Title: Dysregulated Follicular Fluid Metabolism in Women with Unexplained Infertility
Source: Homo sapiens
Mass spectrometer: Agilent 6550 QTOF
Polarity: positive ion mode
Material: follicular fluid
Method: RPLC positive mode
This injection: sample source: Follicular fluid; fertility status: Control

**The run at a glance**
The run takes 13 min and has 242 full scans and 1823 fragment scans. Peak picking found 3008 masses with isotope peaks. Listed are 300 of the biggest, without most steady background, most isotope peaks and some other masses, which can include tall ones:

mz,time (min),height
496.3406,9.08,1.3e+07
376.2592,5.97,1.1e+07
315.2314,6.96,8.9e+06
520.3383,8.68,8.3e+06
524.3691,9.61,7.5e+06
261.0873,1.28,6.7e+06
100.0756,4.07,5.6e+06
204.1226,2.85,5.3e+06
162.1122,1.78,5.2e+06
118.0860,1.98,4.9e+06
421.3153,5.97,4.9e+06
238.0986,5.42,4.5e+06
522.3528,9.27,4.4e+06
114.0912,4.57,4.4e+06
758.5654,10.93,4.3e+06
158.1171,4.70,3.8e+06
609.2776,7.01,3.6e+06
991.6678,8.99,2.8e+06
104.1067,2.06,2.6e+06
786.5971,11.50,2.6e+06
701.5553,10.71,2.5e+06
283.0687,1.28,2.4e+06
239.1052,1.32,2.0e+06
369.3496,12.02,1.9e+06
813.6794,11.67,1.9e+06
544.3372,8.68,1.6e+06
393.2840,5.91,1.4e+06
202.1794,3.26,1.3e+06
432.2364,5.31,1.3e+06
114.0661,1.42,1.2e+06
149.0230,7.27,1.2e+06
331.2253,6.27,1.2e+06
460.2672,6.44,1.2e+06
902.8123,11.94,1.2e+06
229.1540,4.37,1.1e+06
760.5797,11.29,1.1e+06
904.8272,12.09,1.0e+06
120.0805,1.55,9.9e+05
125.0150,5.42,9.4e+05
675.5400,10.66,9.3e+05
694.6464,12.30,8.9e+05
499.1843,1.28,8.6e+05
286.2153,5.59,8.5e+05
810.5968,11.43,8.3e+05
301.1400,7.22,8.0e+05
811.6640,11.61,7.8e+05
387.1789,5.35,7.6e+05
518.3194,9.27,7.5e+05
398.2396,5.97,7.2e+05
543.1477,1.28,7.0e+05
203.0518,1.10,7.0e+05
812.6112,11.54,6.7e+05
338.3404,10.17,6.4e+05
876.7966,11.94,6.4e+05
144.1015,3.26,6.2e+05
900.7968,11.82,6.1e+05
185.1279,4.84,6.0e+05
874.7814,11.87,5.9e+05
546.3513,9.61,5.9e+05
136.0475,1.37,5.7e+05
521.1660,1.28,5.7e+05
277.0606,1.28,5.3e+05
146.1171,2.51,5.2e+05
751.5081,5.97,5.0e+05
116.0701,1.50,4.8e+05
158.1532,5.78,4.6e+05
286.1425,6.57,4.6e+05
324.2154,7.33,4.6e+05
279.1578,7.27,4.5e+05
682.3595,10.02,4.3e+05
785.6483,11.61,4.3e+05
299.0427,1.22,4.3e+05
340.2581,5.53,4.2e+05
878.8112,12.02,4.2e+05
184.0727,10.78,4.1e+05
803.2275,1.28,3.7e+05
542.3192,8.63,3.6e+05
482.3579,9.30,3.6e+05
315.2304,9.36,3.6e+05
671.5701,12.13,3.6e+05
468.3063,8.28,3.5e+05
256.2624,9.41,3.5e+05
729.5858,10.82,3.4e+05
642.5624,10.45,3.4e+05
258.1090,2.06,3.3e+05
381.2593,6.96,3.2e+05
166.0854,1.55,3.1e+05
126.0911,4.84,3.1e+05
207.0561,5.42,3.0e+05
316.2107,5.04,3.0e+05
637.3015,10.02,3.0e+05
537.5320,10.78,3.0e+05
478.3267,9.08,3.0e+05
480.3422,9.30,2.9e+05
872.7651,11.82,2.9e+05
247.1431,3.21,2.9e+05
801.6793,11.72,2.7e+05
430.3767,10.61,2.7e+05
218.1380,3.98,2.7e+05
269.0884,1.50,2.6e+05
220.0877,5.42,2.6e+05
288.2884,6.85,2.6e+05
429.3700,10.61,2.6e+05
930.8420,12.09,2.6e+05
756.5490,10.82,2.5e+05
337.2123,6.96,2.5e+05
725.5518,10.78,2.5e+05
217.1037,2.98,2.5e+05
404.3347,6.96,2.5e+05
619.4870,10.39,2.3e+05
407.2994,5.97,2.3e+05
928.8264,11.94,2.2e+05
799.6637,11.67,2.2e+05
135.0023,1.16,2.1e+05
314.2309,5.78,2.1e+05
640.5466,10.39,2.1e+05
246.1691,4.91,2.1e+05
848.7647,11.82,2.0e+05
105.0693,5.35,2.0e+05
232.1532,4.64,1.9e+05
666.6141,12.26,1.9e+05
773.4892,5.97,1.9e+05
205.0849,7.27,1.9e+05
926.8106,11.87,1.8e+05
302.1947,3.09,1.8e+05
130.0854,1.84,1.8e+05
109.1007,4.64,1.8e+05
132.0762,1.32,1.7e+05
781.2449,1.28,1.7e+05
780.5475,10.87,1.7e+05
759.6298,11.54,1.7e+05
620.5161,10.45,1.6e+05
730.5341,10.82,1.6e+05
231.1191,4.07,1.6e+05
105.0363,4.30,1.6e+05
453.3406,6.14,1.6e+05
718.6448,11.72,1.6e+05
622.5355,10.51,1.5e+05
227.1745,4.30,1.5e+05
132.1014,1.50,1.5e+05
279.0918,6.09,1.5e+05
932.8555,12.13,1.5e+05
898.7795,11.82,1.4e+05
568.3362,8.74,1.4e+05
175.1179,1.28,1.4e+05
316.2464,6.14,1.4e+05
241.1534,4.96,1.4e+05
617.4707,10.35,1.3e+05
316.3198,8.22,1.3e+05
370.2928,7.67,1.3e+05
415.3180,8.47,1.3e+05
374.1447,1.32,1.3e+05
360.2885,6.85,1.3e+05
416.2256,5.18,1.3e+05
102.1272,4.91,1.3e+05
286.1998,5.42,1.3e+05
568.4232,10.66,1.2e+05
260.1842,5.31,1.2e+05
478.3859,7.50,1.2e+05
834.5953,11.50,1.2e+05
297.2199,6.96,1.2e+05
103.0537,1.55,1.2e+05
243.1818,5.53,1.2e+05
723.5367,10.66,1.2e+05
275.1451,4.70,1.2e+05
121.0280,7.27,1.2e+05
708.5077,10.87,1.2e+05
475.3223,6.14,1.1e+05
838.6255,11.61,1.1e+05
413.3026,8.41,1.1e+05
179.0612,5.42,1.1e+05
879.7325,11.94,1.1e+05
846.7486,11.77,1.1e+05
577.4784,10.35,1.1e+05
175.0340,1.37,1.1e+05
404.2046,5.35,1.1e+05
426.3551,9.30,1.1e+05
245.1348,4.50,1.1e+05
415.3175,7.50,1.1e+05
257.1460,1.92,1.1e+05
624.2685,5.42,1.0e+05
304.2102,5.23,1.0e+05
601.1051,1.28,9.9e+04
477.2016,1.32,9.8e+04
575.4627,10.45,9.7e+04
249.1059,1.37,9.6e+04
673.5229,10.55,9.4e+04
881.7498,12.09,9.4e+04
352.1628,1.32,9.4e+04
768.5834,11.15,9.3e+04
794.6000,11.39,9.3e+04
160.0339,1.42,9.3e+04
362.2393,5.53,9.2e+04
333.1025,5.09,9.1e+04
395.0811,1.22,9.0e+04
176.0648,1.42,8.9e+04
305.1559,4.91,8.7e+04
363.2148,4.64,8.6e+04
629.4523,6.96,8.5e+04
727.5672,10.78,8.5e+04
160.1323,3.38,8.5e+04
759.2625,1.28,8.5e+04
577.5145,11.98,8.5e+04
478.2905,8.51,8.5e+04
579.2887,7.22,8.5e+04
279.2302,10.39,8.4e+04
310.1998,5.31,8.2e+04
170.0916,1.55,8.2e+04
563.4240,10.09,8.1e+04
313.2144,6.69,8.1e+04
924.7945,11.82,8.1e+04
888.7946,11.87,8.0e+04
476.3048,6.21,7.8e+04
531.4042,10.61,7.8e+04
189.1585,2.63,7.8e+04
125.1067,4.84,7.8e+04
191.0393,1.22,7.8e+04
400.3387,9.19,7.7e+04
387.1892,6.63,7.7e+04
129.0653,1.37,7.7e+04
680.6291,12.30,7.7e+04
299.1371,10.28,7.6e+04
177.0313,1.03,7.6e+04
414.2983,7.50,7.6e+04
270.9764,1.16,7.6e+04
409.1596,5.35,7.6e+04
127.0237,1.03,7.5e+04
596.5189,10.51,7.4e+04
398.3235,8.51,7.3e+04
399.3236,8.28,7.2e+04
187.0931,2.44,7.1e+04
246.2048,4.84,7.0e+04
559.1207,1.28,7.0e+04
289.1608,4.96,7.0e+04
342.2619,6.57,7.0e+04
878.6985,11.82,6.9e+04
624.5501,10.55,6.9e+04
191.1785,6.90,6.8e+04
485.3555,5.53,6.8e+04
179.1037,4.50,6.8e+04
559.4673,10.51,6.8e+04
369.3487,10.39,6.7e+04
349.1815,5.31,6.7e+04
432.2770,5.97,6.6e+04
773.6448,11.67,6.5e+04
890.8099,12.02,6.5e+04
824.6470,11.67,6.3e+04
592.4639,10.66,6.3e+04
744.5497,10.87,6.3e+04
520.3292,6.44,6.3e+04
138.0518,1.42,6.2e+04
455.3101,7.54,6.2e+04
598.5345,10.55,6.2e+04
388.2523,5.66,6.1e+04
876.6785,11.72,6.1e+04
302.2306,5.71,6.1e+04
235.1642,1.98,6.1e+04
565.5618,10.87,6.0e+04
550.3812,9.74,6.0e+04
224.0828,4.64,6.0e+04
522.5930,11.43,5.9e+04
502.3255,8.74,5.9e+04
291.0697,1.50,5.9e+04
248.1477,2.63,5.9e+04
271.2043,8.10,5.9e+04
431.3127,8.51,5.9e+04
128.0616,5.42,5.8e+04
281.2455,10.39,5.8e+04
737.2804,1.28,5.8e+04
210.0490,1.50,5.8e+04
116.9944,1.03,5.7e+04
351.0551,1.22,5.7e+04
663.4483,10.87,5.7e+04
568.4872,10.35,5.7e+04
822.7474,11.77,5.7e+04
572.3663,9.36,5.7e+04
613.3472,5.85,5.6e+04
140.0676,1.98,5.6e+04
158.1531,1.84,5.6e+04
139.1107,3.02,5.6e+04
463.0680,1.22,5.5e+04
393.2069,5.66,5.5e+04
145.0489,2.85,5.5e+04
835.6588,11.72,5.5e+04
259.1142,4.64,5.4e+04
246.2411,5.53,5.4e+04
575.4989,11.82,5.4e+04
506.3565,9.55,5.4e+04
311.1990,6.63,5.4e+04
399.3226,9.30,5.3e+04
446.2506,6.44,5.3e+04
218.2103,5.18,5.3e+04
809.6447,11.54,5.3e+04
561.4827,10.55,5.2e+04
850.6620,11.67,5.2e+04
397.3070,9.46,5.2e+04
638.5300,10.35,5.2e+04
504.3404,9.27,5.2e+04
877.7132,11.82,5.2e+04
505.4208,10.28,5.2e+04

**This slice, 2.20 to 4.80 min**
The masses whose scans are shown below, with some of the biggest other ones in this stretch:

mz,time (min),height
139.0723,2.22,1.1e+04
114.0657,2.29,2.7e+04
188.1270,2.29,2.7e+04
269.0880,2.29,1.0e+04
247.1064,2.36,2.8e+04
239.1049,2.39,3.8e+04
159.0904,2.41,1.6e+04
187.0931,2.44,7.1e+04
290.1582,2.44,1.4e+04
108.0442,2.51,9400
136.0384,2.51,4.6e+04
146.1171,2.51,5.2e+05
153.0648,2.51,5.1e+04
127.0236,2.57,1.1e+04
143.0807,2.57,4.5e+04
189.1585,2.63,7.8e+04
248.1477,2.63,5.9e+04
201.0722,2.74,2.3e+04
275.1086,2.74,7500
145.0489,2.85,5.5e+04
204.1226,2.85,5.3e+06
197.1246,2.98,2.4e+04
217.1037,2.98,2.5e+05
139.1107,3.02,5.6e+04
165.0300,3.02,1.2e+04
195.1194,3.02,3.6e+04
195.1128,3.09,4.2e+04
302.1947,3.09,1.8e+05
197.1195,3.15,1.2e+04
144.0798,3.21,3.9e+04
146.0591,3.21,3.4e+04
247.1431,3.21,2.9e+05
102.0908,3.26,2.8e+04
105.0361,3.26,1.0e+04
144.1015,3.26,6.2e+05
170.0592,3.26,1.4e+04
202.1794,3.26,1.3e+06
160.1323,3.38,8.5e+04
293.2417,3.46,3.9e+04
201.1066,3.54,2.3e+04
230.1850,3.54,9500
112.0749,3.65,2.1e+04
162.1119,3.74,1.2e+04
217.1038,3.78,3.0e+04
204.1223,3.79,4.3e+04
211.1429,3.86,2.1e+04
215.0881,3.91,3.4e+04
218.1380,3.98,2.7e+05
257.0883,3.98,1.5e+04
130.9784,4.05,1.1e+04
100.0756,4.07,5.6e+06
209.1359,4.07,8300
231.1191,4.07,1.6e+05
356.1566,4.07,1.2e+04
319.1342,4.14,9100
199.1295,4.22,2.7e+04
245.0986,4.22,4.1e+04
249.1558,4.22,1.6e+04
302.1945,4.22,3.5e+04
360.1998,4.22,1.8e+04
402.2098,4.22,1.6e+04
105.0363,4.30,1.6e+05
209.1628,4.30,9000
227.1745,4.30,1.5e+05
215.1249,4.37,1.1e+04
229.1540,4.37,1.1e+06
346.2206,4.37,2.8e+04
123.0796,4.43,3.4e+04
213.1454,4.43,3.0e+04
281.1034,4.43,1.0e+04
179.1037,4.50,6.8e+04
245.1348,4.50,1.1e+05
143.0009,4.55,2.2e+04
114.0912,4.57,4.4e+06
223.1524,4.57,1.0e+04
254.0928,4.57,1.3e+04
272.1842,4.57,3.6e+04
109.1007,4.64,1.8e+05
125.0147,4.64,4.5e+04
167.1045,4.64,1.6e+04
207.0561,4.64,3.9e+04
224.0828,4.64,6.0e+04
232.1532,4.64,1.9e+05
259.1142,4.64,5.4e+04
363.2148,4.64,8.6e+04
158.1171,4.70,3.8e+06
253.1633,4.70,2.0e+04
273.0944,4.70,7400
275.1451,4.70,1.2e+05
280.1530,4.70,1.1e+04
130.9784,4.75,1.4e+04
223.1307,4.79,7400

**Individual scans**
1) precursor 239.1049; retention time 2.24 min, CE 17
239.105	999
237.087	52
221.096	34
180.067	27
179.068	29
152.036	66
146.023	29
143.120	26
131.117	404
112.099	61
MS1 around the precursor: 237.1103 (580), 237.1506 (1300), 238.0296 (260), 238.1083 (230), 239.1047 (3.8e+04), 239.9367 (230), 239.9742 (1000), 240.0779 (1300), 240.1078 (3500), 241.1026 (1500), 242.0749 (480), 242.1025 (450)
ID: [M+H]+ of C8H18N2O4S; best candidate, uncertain: 4-(2-Hydroxyethyl)-1-piperazineethanesulfonic acid, O=S(=O)(O)CCN1CCN(CCO)CC1. A better scan would help confirm this. (p = 0.54).
Possible structures for C8H18N2O4S [M+H]+ (probability): 4-(2-Hydroxyethyl)-1-piperazineethanesulfonic acid, O=S(=O)(O)CCN1CCN(CCO)CC1 0.54; something else 0.46
Annotated peaks: 131.117: C6H15N2O+ loss of C2H4O3S; 152.036: C4H10NO3S+ loss of C4H9NO; 180.067: C6H14NO3S+ loss of C2H5NO; 239.105: precursor

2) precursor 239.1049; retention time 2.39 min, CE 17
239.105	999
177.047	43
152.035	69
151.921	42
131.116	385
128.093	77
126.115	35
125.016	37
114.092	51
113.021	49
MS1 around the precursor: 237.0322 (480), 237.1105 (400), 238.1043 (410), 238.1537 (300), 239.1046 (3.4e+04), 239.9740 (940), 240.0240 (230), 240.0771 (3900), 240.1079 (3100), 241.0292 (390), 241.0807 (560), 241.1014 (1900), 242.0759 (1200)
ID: [M+H]+ of C8H18N2O4S; best candidate, uncertain: 4-(2-Hydroxyethyl)-1-piperazineethanesulfonic acid, O=S(=O)(O)CCN1CCN(CCO)CC1. (p = 0.58). Likely class: Diazinanes.
Possible structures for C8H18N2O4S [M+H]+ (probability): 4-(2-Hydroxyethyl)-1-piperazineethanesulfonic acid, O=S(=O)(O)CCN1CCN(CCO)CC1 0.58; something else 0.42
Annotated peaks: 125.016: C5H5N2S+; 131.116: C6H15N2O+ loss of C2H4O3S; 239.105: precursor

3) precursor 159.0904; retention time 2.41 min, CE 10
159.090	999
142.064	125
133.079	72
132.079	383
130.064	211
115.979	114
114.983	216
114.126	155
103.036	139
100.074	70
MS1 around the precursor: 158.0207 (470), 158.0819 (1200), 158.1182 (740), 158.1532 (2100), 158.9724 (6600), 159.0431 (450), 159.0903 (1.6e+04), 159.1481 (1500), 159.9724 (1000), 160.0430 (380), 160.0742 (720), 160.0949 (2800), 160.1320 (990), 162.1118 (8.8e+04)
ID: Ion formula probably C10H11N2+. The call may need more than this one scan.

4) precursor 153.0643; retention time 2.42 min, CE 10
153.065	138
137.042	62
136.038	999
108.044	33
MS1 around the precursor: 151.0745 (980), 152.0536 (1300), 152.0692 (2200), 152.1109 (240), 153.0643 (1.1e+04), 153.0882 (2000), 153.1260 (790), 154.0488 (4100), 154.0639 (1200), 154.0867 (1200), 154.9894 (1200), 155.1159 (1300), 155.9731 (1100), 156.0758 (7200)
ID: Likely N1-Methyl-4-pyridone-3-carboxamide, Cn1ccc(=O)c(C(N)=O)c1 (C7H8N2O2, [M+H]+). (p = 0.79). Likely class: Pyridines and derivatives.
Possible structures for C7H8N2O2 [M+H]+ (probability): N1-Methyl-4-pyridone-3-carboxamide, Cn1ccc(=O)c(C(N)=O)c1 0.79; something else 0.21
Annotated peaks: 136.038: C7H6NO2+ loss of NH3; 153.065: precursor

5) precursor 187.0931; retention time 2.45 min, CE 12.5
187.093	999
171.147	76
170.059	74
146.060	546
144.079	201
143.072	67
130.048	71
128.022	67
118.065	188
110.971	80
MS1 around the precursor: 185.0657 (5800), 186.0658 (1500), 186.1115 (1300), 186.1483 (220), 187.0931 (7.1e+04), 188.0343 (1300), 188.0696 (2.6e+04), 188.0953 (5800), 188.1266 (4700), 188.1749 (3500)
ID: Fragments with one fitting formula: 118.065 C8H8N+.

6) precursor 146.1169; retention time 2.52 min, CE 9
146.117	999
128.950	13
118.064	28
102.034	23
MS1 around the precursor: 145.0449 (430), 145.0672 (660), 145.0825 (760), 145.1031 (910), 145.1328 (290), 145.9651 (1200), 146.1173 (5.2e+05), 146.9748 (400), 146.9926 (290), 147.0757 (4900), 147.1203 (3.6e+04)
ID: Composition C7H16NO2+; not identified further.

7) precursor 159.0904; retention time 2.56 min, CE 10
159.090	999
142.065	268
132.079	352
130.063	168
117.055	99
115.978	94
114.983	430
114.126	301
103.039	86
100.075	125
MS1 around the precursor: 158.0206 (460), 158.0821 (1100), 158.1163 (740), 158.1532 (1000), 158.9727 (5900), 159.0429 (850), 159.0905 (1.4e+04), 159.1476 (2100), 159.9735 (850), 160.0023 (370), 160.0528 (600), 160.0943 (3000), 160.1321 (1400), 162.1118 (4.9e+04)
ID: Neutral losses: HCN to 132.079. Fragments with one fitting formula: 103.039 C4H7O3+.

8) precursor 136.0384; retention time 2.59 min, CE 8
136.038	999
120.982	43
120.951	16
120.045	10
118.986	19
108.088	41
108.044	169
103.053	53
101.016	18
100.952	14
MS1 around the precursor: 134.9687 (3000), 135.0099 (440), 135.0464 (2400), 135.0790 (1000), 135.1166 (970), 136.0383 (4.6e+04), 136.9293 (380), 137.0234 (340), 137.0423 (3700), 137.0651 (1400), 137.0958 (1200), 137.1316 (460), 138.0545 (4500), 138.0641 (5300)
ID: Appears at about the same time as scan 4, and the two masses fit one molecule, C7H8N2O2, as [M+H]+ there and [M+H-NH3]+ here. That would make the ion C7H6NO2+.

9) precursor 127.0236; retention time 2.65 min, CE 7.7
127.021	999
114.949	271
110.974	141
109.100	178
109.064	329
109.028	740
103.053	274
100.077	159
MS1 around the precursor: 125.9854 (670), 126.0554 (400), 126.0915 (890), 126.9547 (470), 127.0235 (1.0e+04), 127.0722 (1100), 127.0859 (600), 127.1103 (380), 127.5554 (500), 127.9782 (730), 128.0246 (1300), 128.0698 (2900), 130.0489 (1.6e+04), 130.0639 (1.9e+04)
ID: Unassigned.

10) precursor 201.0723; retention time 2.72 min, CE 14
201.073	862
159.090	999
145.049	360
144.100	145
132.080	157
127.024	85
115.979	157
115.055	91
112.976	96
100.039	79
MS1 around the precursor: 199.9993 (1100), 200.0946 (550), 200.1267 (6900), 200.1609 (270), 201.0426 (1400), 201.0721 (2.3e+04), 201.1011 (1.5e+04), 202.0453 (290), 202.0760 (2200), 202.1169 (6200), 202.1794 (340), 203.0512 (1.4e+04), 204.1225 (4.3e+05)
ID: Unassigned.

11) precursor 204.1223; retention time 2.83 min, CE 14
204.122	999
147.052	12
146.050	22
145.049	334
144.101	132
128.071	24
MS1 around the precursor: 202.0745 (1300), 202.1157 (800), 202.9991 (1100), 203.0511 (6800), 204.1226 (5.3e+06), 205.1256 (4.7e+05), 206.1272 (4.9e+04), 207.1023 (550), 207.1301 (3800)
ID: Composition C9H18NO4+; not identified further. (p = 0.98).
Annotated peaks: 144.101: C7H14NO2+ loss of C2H4O2; 145.049: C6H9O4+ loss of C3H9N; 204.122: precursor

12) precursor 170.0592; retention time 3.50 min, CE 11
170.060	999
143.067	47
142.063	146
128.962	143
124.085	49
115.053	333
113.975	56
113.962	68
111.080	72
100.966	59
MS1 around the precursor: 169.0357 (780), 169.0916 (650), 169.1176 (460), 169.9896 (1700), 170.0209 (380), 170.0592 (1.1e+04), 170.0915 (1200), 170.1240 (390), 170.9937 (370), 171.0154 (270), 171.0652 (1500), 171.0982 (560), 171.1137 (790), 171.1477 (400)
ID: Ion formula probably C11H8NO+.

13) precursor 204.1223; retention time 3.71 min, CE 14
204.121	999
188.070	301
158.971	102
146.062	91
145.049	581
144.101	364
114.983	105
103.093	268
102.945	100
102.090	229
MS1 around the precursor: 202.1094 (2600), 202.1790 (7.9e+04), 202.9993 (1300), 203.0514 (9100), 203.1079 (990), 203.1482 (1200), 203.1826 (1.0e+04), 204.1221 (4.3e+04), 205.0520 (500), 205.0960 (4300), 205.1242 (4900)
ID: Composition C9H18NO4+; not identified further. (p = 0.92).
Annotated peaks: 102.090: C5H12NO+ loss of C4H6O3; 144.101: C7H14NO2+ loss of C2H4O2; 145.049: C6H9O4+ loss of C3H9N; 204.121: precursor

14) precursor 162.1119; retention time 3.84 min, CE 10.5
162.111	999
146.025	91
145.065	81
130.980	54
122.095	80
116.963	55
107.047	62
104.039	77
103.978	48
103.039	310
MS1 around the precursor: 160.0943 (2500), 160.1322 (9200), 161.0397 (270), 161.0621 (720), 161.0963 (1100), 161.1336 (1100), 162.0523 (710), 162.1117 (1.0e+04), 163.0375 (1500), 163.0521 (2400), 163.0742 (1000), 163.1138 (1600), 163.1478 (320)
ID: Ion formula probably C7H16NO3+. The call may need more than this one scan.

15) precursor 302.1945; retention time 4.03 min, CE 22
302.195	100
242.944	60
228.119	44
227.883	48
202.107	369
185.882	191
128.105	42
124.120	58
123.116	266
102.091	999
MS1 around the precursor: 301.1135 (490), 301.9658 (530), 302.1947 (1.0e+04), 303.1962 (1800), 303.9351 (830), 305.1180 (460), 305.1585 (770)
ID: Composition C15H28NO5+; not identified further. (p = 0.92).
Annotated peaks: 102.091: C5H12NO+; 123.116: C9H15+ loss of C6H13NO5; 202.107: C9H16NO4+ loss of C6H12O; 302.195: precursor

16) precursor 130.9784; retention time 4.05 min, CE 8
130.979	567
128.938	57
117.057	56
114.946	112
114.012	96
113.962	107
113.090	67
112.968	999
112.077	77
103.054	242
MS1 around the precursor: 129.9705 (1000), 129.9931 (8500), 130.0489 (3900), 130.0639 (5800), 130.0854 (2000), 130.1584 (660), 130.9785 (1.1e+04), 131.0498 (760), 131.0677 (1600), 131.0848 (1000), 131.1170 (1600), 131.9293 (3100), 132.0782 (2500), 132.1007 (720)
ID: Likely inorganic or metal-containing ion. (p = 0.80)

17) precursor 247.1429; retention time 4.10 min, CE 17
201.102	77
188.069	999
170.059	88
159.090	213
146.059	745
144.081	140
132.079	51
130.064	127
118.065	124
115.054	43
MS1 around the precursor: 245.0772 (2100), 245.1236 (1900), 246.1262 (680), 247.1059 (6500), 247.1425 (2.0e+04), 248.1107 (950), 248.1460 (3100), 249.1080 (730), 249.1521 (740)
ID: Composition C14H19N2O2+; not identified further. (p = 1.00).
Annotated peaks: 115.054: C9H7+ loss of C5H12N2O2; 118.065: C8H8N+ loss of C6H11NO2; 130.064: C9H8N+ loss of C5H11NO2; 132.079: C9H10N+ loss of C5H9NO2; 146.059: C9H8NO+ loss of C5H11NO; 170.059: C11H8NO+; 188.069: C11H10NO2+ loss of C3H9N; 201.102: C12H13N2O+ loss of C2H6O

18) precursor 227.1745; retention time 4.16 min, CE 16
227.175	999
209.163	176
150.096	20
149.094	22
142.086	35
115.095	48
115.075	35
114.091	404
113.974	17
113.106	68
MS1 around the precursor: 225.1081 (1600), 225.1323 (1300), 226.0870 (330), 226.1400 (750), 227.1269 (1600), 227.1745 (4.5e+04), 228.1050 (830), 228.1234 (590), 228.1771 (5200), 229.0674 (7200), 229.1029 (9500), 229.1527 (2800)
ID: Composition C12H23N2O2+; not identified further. (p = 0.99).
Annotated peaks: 113.106: C6H13N2+ loss of C6H10O2; 114.091: C6H12NO+ loss of C6H11NO; 115.075: C6H11O2+ loss of C6H12N2; 142.086: C7H12NO2+ loss of C5H11N; 149.094: C10H13O+; 209.163: C12H21N2O+ loss of H2O; 227.175: precursor

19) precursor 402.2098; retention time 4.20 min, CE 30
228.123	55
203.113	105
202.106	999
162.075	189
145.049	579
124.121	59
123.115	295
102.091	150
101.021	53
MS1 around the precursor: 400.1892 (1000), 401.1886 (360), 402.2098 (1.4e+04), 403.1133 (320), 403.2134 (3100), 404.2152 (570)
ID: Ion C19H32NO8+, likely [M+H]+ of C19H31NO8; structure open. (p = 0.96). Likely class: Carboxylic acids and derivatives.
Possible structures for C19H31NO8 [M+H]+ (probability): CC1(C)CC(OC(=O)CCC(=O)O)CC(C)(C)N1CCOC(=O)CCC(=O)O (in silico) 0.22; something else 0.78
Annotated peaks: 102.091: C5H12NO+; 145.049: C6H9O4+; 162.075: C6H12NO4+; 202.106: C9H16NO4+

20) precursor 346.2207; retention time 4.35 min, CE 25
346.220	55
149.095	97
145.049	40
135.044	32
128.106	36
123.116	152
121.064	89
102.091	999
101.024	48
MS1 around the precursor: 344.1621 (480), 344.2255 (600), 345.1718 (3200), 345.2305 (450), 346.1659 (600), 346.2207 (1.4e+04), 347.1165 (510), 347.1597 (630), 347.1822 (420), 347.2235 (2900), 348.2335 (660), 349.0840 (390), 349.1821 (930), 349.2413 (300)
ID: Ion C17H32NO6+, likely [M+H]+ of C17H31NO6; structure open. (p = 0.95).
Possible structures for C17H31NO6 [M+H]+ (probability): CC1(C)CC(OC(=O)CCC(=O)OCCO)CC(C)(C)N1CCO (in silico) 0.16; CC1(C)CC(OCCOC(=O)CCC(=O)O)CC(C)(C)N1CCO (in silico) 0.05; something else 0.79
Annotated peaks: 101.024: C4H5O3+; 102.091: C5H12NO+; 121.064: C8H9O+; 123.116: C9H15+; 145.049: C6H9O4+; 149.095: C10H13O+; 346.220: precursor

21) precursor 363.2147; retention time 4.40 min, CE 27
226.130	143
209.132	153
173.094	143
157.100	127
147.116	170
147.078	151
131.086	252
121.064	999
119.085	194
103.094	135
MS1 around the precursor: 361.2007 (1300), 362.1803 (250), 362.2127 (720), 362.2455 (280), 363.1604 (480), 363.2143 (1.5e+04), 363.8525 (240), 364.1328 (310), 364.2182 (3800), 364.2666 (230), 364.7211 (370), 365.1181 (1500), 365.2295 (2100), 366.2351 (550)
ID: Ion C21H31O5+, likely [M+H]+ of C21H30O5; structure open. (p = 0.75). Likely class: Steroids and steroid derivatives.
Possible structures for C21H30O5 [M+H]+ (probability): 18-hydroxycorticosterone, CC12CCC(=O)C=C1CCC1C2C(O)CC2(CO)C(C(=O)CO)CCC12 0.25; CC12CCC(=O)C=C1CCC1C2C(O)CC2(O)C1CCC2(C)C(=O)CO 0.14; Hydrocortisone, CC12CCC(=O)C=C1CCC1C2C(O)CC2(C)C1CCC2(O)C(=O)CO 0.10; 17,19,21-Trihydroxypregn-4-ene-3,20-dione, CC12CCC3C(CCC4=CC(=O)CCC43CO)C1CCC2(O)C(=O)CO 0.06; CC12CCC(O)=CC1=CCC1C2C(O)CC2(C)C1CCC2(O)C(=O)CO 0.04; something else 0.41
Annotated peaks: 119.085: C9H11+; 121.064: C8H9O+; 147.116: C11H15+; 157.100: C12H13+; 173.094: C12H13O+ loss of C9H18O4

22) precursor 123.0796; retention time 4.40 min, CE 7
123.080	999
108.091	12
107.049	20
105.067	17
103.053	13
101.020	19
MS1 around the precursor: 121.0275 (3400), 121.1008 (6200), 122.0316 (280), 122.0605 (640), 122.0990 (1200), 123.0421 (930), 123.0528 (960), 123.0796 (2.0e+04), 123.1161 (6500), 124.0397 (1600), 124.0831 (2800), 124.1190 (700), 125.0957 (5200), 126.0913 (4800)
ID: Ion C8H11O+, likely [M+H]+ of C8H10O; structure open.

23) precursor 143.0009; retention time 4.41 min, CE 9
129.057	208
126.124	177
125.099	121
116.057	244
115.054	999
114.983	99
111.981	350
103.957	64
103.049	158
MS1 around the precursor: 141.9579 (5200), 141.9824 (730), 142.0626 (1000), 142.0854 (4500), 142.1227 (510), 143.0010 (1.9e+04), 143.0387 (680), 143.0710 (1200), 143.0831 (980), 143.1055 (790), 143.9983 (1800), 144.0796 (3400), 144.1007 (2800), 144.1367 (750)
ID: No confident match or formula.

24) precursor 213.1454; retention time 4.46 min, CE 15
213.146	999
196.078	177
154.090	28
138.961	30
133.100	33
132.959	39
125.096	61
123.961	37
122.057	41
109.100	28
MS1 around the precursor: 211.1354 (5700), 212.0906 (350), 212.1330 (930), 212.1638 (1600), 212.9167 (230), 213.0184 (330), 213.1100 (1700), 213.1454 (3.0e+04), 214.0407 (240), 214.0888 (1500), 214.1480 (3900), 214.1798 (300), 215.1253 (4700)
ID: No annotation.

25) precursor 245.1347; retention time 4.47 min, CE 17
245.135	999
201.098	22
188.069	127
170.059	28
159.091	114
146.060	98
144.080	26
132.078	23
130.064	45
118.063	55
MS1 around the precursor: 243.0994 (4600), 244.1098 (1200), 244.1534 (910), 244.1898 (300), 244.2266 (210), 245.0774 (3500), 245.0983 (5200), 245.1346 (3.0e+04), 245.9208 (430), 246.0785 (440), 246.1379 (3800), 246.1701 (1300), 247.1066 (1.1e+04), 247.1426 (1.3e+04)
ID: No confident match or formula.

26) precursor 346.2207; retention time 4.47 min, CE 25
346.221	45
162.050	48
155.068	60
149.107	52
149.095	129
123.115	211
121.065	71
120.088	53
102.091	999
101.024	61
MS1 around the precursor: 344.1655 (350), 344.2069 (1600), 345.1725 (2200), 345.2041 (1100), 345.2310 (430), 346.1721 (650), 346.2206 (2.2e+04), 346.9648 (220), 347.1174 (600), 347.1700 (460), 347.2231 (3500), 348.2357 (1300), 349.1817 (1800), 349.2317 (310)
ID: Ion formula probably C17H32NO6+. (p = 0.57).
Annotated peaks: 102.091: C5H12NO+; 121.065: C8H9O+; 123.115: C9H15+; 149.095: C10H13O+; 155.068: C8H11O3+ loss of C9H21NO3; 346.221: precursor

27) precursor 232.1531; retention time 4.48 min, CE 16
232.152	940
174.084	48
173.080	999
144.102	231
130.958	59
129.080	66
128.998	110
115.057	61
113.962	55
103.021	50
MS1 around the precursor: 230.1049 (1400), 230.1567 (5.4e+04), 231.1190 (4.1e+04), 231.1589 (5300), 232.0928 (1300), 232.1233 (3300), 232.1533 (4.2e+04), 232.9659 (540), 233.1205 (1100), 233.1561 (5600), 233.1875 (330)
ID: Ion formula probably C11H22NO4+. (p = 0.88).
Annotated peaks: 144.102: C7H14NO2+ loss of C4H8O2; 173.080: C8H13O4+ loss of C3H9N; 232.152: precursor

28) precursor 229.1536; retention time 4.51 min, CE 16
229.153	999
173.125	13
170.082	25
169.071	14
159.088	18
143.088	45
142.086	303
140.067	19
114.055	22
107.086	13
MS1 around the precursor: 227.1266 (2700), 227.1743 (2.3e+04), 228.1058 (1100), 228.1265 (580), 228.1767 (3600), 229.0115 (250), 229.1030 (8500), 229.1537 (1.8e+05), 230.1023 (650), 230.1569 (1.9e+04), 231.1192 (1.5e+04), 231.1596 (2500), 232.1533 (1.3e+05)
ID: Ion formula probably C11H21N2O3+. The call may need more than this one scan. (p = 0.78).
Possible structures for C11H20N2O3 [M+H]+ (probability): Tmap, CC(C(=O)N1CCCC1C(=O)[O-])[N+](C)(C)C 0.50; something else 0.50
Annotated peaks: 114.055: C5H8NO2+ loss of C6H13NO; 142.086: C7H12NO2+ loss of C4H9NO; 229.153: precursor

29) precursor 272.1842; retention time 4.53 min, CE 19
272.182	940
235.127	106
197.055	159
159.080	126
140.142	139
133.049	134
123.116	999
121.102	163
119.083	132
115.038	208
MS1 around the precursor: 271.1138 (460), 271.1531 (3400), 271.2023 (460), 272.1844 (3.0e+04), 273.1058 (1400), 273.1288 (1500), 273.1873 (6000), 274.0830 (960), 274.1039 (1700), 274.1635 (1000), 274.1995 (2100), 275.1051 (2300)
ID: Neutral losses: C5H8O4 to 140.142. Fragments with one fitting formula: 123.116 C9H15+.

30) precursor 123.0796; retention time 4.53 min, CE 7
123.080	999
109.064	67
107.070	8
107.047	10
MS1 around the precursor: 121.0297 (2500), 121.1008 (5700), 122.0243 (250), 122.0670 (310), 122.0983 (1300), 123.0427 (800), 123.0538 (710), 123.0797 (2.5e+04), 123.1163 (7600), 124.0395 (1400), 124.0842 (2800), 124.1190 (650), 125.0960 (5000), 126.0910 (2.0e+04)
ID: Ion C8H11O+, likely [M+H]+ of C8H10O; structure open. (p = 0.71).
Possible structures for C8H10O [M+H]+ (probability): 4-Methylanisole, COc1ccc(C)cc1 0.36; 3-methoxybicyclo[4.1.0]hepta-2,4-diene, COC1=CC2CC2C=C1 0.06; 3-(cyclopenten-1-yl)prop-2-enal, O=CC=CC1=CCCC1 0.05; something else 0.53
Annotated peaks: 109.064: C7H9O+ loss of CH2; 123.080: precursor

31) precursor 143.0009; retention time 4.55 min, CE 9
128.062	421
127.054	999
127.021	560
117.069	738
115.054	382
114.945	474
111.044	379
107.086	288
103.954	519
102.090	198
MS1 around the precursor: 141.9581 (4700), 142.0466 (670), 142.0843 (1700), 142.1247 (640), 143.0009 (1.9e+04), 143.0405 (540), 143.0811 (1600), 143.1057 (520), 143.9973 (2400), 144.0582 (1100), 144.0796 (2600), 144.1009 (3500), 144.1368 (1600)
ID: Not annotated.

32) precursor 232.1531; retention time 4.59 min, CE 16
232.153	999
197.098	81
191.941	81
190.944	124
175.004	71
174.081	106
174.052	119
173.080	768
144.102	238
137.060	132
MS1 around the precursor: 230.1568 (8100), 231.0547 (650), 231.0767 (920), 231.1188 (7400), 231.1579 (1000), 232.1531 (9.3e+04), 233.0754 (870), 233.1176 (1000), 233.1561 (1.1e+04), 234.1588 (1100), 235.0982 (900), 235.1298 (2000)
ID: Ion formula probably C11H22NO4+. (p = 0.82).
Annotated peaks: 144.102: C7H14NO2+ loss of C4H8O2; 173.080: C8H13O4+ loss of C3H9N; 232.153: precursor

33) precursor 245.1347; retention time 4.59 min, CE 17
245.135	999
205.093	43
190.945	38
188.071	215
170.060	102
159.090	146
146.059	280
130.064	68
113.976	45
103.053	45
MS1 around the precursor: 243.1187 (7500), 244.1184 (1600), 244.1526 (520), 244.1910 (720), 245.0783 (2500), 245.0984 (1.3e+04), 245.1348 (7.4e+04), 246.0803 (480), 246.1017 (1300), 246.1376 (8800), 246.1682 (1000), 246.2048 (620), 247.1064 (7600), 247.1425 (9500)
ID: No annotation.

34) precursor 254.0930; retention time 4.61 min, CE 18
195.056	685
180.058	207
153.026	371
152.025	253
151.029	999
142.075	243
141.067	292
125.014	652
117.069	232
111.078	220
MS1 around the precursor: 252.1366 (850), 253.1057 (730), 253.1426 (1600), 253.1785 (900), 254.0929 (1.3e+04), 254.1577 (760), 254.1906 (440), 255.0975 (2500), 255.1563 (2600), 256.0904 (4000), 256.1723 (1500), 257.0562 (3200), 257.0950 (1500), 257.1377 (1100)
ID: Ion formula probably C13H17ClNO2+.

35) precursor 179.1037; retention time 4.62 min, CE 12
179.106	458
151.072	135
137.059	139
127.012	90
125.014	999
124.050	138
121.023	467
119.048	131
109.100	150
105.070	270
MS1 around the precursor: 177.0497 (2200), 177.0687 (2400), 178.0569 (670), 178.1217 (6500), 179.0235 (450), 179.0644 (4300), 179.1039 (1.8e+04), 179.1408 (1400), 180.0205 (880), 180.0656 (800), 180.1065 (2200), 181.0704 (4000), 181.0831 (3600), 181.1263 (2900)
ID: Neutral losses: C2H4 to 151.072. Fragments with one fitting formula: 119.048 C8H7O+.

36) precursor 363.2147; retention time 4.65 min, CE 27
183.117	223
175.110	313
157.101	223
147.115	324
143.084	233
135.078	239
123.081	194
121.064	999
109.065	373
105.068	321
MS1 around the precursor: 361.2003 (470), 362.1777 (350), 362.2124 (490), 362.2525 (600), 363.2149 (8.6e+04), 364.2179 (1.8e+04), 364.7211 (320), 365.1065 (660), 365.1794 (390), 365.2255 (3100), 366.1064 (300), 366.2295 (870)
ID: Composition C21H31O5+; not identified further. A better scan would help confirm this.

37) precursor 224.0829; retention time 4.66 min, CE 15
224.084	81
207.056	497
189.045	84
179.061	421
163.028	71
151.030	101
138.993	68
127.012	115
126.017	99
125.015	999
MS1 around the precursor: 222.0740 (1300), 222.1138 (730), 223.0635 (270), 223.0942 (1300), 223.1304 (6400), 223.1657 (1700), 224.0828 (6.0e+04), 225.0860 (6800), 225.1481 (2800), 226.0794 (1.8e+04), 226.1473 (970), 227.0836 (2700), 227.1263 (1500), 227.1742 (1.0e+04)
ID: Composition C12H15ClNO+; not identified further. (p = 1.00). Likely class: Benzene and substituted derivatives.
Annotated peaks: 125.015: C7H6Cl+ loss of C5H9NO; 138.993: C7H4ClO+ loss of C5H11N; 151.030: C9H8Cl+ loss of C3H7NO; 179.061: C11H12Cl+ loss of CH3NO; 189.045: C12H10Cl+ loss of H2O + NH3; 207.056: C12H12ClO+ loss of NH3; 224.084: precursor

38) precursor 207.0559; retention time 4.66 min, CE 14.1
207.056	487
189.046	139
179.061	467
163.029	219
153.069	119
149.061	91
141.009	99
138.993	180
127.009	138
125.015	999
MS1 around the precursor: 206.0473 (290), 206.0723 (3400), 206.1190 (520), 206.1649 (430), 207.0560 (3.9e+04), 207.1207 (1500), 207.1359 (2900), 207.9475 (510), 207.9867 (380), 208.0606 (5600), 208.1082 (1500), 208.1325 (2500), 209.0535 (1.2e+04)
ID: Appears at about the same time as scan 37, which has this ion among its fragments, so it may be a piece broken off in the ion source. Without that clue: Composition C12H12ClO+; not identified further. (p = 0.97).
Annotated peaks: 125.015: C7H6Cl+ loss of C5H6O; 141.009: C7H6ClO+ loss of C5H6; 153.069: C12H9+; 163.029: C10H8Cl+ loss of C2H4O; 179.061: C11H12Cl+ loss of CO; 189.046: C12H10Cl+ loss of H2O; 207.056: precursor

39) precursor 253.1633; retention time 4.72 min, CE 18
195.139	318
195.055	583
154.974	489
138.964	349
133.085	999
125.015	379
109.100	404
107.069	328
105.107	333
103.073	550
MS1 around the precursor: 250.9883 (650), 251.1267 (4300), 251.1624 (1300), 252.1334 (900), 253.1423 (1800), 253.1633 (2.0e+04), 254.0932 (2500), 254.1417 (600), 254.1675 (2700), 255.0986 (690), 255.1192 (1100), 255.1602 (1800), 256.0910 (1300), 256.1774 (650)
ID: Ion formula probably C11H25O6+. Some main peaks are unassigned, so the spectrum may be mixed.

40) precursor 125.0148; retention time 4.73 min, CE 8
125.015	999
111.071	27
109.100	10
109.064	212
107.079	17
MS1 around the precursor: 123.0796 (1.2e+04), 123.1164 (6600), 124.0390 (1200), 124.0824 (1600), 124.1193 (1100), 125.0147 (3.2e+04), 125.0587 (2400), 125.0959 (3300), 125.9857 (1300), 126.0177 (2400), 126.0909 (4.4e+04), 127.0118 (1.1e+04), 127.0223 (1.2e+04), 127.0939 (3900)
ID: Comes out with scan 37, which has this ion among its fragments, so it may be a piece formed before the scan. Going by this scan only: Composition C7H6Cl+; not identified further. Possibly formed in the source.

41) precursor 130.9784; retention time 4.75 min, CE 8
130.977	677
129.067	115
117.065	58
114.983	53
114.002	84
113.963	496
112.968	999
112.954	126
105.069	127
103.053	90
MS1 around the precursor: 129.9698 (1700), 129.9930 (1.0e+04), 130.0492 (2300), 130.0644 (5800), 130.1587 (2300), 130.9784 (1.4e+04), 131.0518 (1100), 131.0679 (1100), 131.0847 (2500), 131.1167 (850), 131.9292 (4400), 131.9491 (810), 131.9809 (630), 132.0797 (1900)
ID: Likely inorganic or metal-containing ion. (p = 0.80)

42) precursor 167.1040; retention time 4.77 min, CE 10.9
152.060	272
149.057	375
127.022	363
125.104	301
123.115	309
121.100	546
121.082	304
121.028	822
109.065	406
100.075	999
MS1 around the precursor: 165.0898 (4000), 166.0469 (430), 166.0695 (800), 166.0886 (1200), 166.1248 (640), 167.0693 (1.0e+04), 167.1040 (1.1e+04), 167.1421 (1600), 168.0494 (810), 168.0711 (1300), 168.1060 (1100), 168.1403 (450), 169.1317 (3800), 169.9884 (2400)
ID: Neutral losses: CO2 to 123.115. Fragments with one fitting formula: 121.100 C9H13+, 100.075 C5H10NO+. The spectrum may be mixed.

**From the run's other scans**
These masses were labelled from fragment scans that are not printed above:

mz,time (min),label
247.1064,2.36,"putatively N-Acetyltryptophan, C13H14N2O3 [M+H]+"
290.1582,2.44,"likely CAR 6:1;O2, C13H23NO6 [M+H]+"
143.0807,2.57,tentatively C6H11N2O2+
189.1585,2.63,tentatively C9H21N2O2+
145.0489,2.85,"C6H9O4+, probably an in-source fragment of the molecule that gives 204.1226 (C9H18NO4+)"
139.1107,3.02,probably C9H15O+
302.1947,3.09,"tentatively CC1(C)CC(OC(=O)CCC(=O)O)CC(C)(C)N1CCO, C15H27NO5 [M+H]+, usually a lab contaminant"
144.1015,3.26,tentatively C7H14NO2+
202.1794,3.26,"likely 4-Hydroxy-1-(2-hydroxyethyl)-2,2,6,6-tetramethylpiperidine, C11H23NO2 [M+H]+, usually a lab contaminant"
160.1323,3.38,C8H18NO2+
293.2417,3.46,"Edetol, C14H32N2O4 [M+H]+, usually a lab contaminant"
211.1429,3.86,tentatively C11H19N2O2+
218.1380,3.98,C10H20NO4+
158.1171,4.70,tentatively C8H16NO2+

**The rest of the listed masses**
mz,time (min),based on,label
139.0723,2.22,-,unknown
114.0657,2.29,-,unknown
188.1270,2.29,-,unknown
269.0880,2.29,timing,probably [M+Na]+ of the molecule that gives 247.1064 (putatively N-Acetyltryptophan)
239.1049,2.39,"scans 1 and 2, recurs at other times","tentatively 4-(2-Hydroxyethyl)-1-piperazineethanesulfonic acid, C8H18N2O4S [M+H]+, usually a lab contaminant (perhaps background, or a peak's tail)"
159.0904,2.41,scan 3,tentatively C10H11N2+
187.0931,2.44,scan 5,unknown
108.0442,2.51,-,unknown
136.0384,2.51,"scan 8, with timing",probably [M+H-NH3]+ of the molecule that gives 153.0648 (likely N1-Methyl-4-pyridone-3-carboxamide)
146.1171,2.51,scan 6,probably C7H16NO2+
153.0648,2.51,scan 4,"likely N1-Methyl-4-pyridone-3-carboxamide, C7H8N2O2 [M+H]+"
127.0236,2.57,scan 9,unknown
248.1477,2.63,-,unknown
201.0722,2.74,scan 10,unknown
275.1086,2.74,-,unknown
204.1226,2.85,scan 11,C9H18NO4+
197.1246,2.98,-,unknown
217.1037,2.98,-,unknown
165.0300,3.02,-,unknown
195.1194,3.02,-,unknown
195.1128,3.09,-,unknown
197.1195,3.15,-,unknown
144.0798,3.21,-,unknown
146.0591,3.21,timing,probably an in-source fragment of the molecule that gives 247.1431 (C14H19N2O2+)
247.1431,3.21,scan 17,C14H19N2O2+
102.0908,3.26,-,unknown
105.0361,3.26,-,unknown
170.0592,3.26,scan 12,tentatively C11H8NO+
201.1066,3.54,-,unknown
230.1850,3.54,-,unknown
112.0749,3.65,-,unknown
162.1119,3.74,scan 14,tentatively C7H16NO3+
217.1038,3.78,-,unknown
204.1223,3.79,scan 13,C9H18NO4+
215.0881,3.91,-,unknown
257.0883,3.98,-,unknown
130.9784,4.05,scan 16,probably an inorganic or metal-containing ion
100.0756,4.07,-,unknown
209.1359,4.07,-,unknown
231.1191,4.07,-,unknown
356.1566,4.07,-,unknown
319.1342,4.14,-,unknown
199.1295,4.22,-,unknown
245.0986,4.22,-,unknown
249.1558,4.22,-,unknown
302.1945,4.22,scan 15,C15H28NO5+
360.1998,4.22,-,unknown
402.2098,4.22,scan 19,probably C19H31NO8 [M+H]+
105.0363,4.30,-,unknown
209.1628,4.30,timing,probably an in-source fragment of the molecule that gives 227.1745 (C12H23N2O2+)
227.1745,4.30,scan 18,C12H23N2O2+
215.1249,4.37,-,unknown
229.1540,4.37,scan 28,tentatively C11H21N2O3+
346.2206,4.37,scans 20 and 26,probably C17H31NO6 [M+H]+
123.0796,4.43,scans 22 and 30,probably C8H10O [M+H]+
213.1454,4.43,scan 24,unknown
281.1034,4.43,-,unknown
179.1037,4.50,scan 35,unknown
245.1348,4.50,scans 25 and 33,unknown
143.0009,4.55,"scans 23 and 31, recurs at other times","unknown (perhaps background, or a peak's tail)"
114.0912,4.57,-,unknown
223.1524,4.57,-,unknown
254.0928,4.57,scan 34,tentatively C13H17ClNO2+
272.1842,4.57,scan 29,unknown
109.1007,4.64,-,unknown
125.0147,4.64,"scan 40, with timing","C7H6Cl+, probably an in-source fragment of the molecule that gives 224.0828 (C12H15ClNO+)"
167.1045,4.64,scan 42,unknown
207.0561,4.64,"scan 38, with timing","C12H12ClO+, probably an in-source fragment of the molecule that gives 224.0828 (C12H15ClNO+)"
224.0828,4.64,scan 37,C12H15ClNO+
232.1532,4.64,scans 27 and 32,tentatively C11H22NO4+
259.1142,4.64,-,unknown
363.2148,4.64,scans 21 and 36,probably C21H30O5 [M+H]+
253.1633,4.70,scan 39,tentatively C11H25O6+ (the spectrum may be mixed)
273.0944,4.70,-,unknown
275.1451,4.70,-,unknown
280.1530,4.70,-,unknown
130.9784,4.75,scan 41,probably an inorganic or metal-containing ion
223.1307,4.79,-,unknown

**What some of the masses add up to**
- At 2.36 min, 2 masses probably come from one molecule, putatively N-Acetyltryptophan (C13H14N2O3): 247.1064 [M+H]+ and 269.0880 [M+Na]+.
- At 2.51 min, 2 masses probably come from one molecule, likely N1-Methyl-4-pyridone-3-carboxamide (C7H8N2O2): 153.0648 [M+H]+ and 136.0384 [M+H-NH3]+.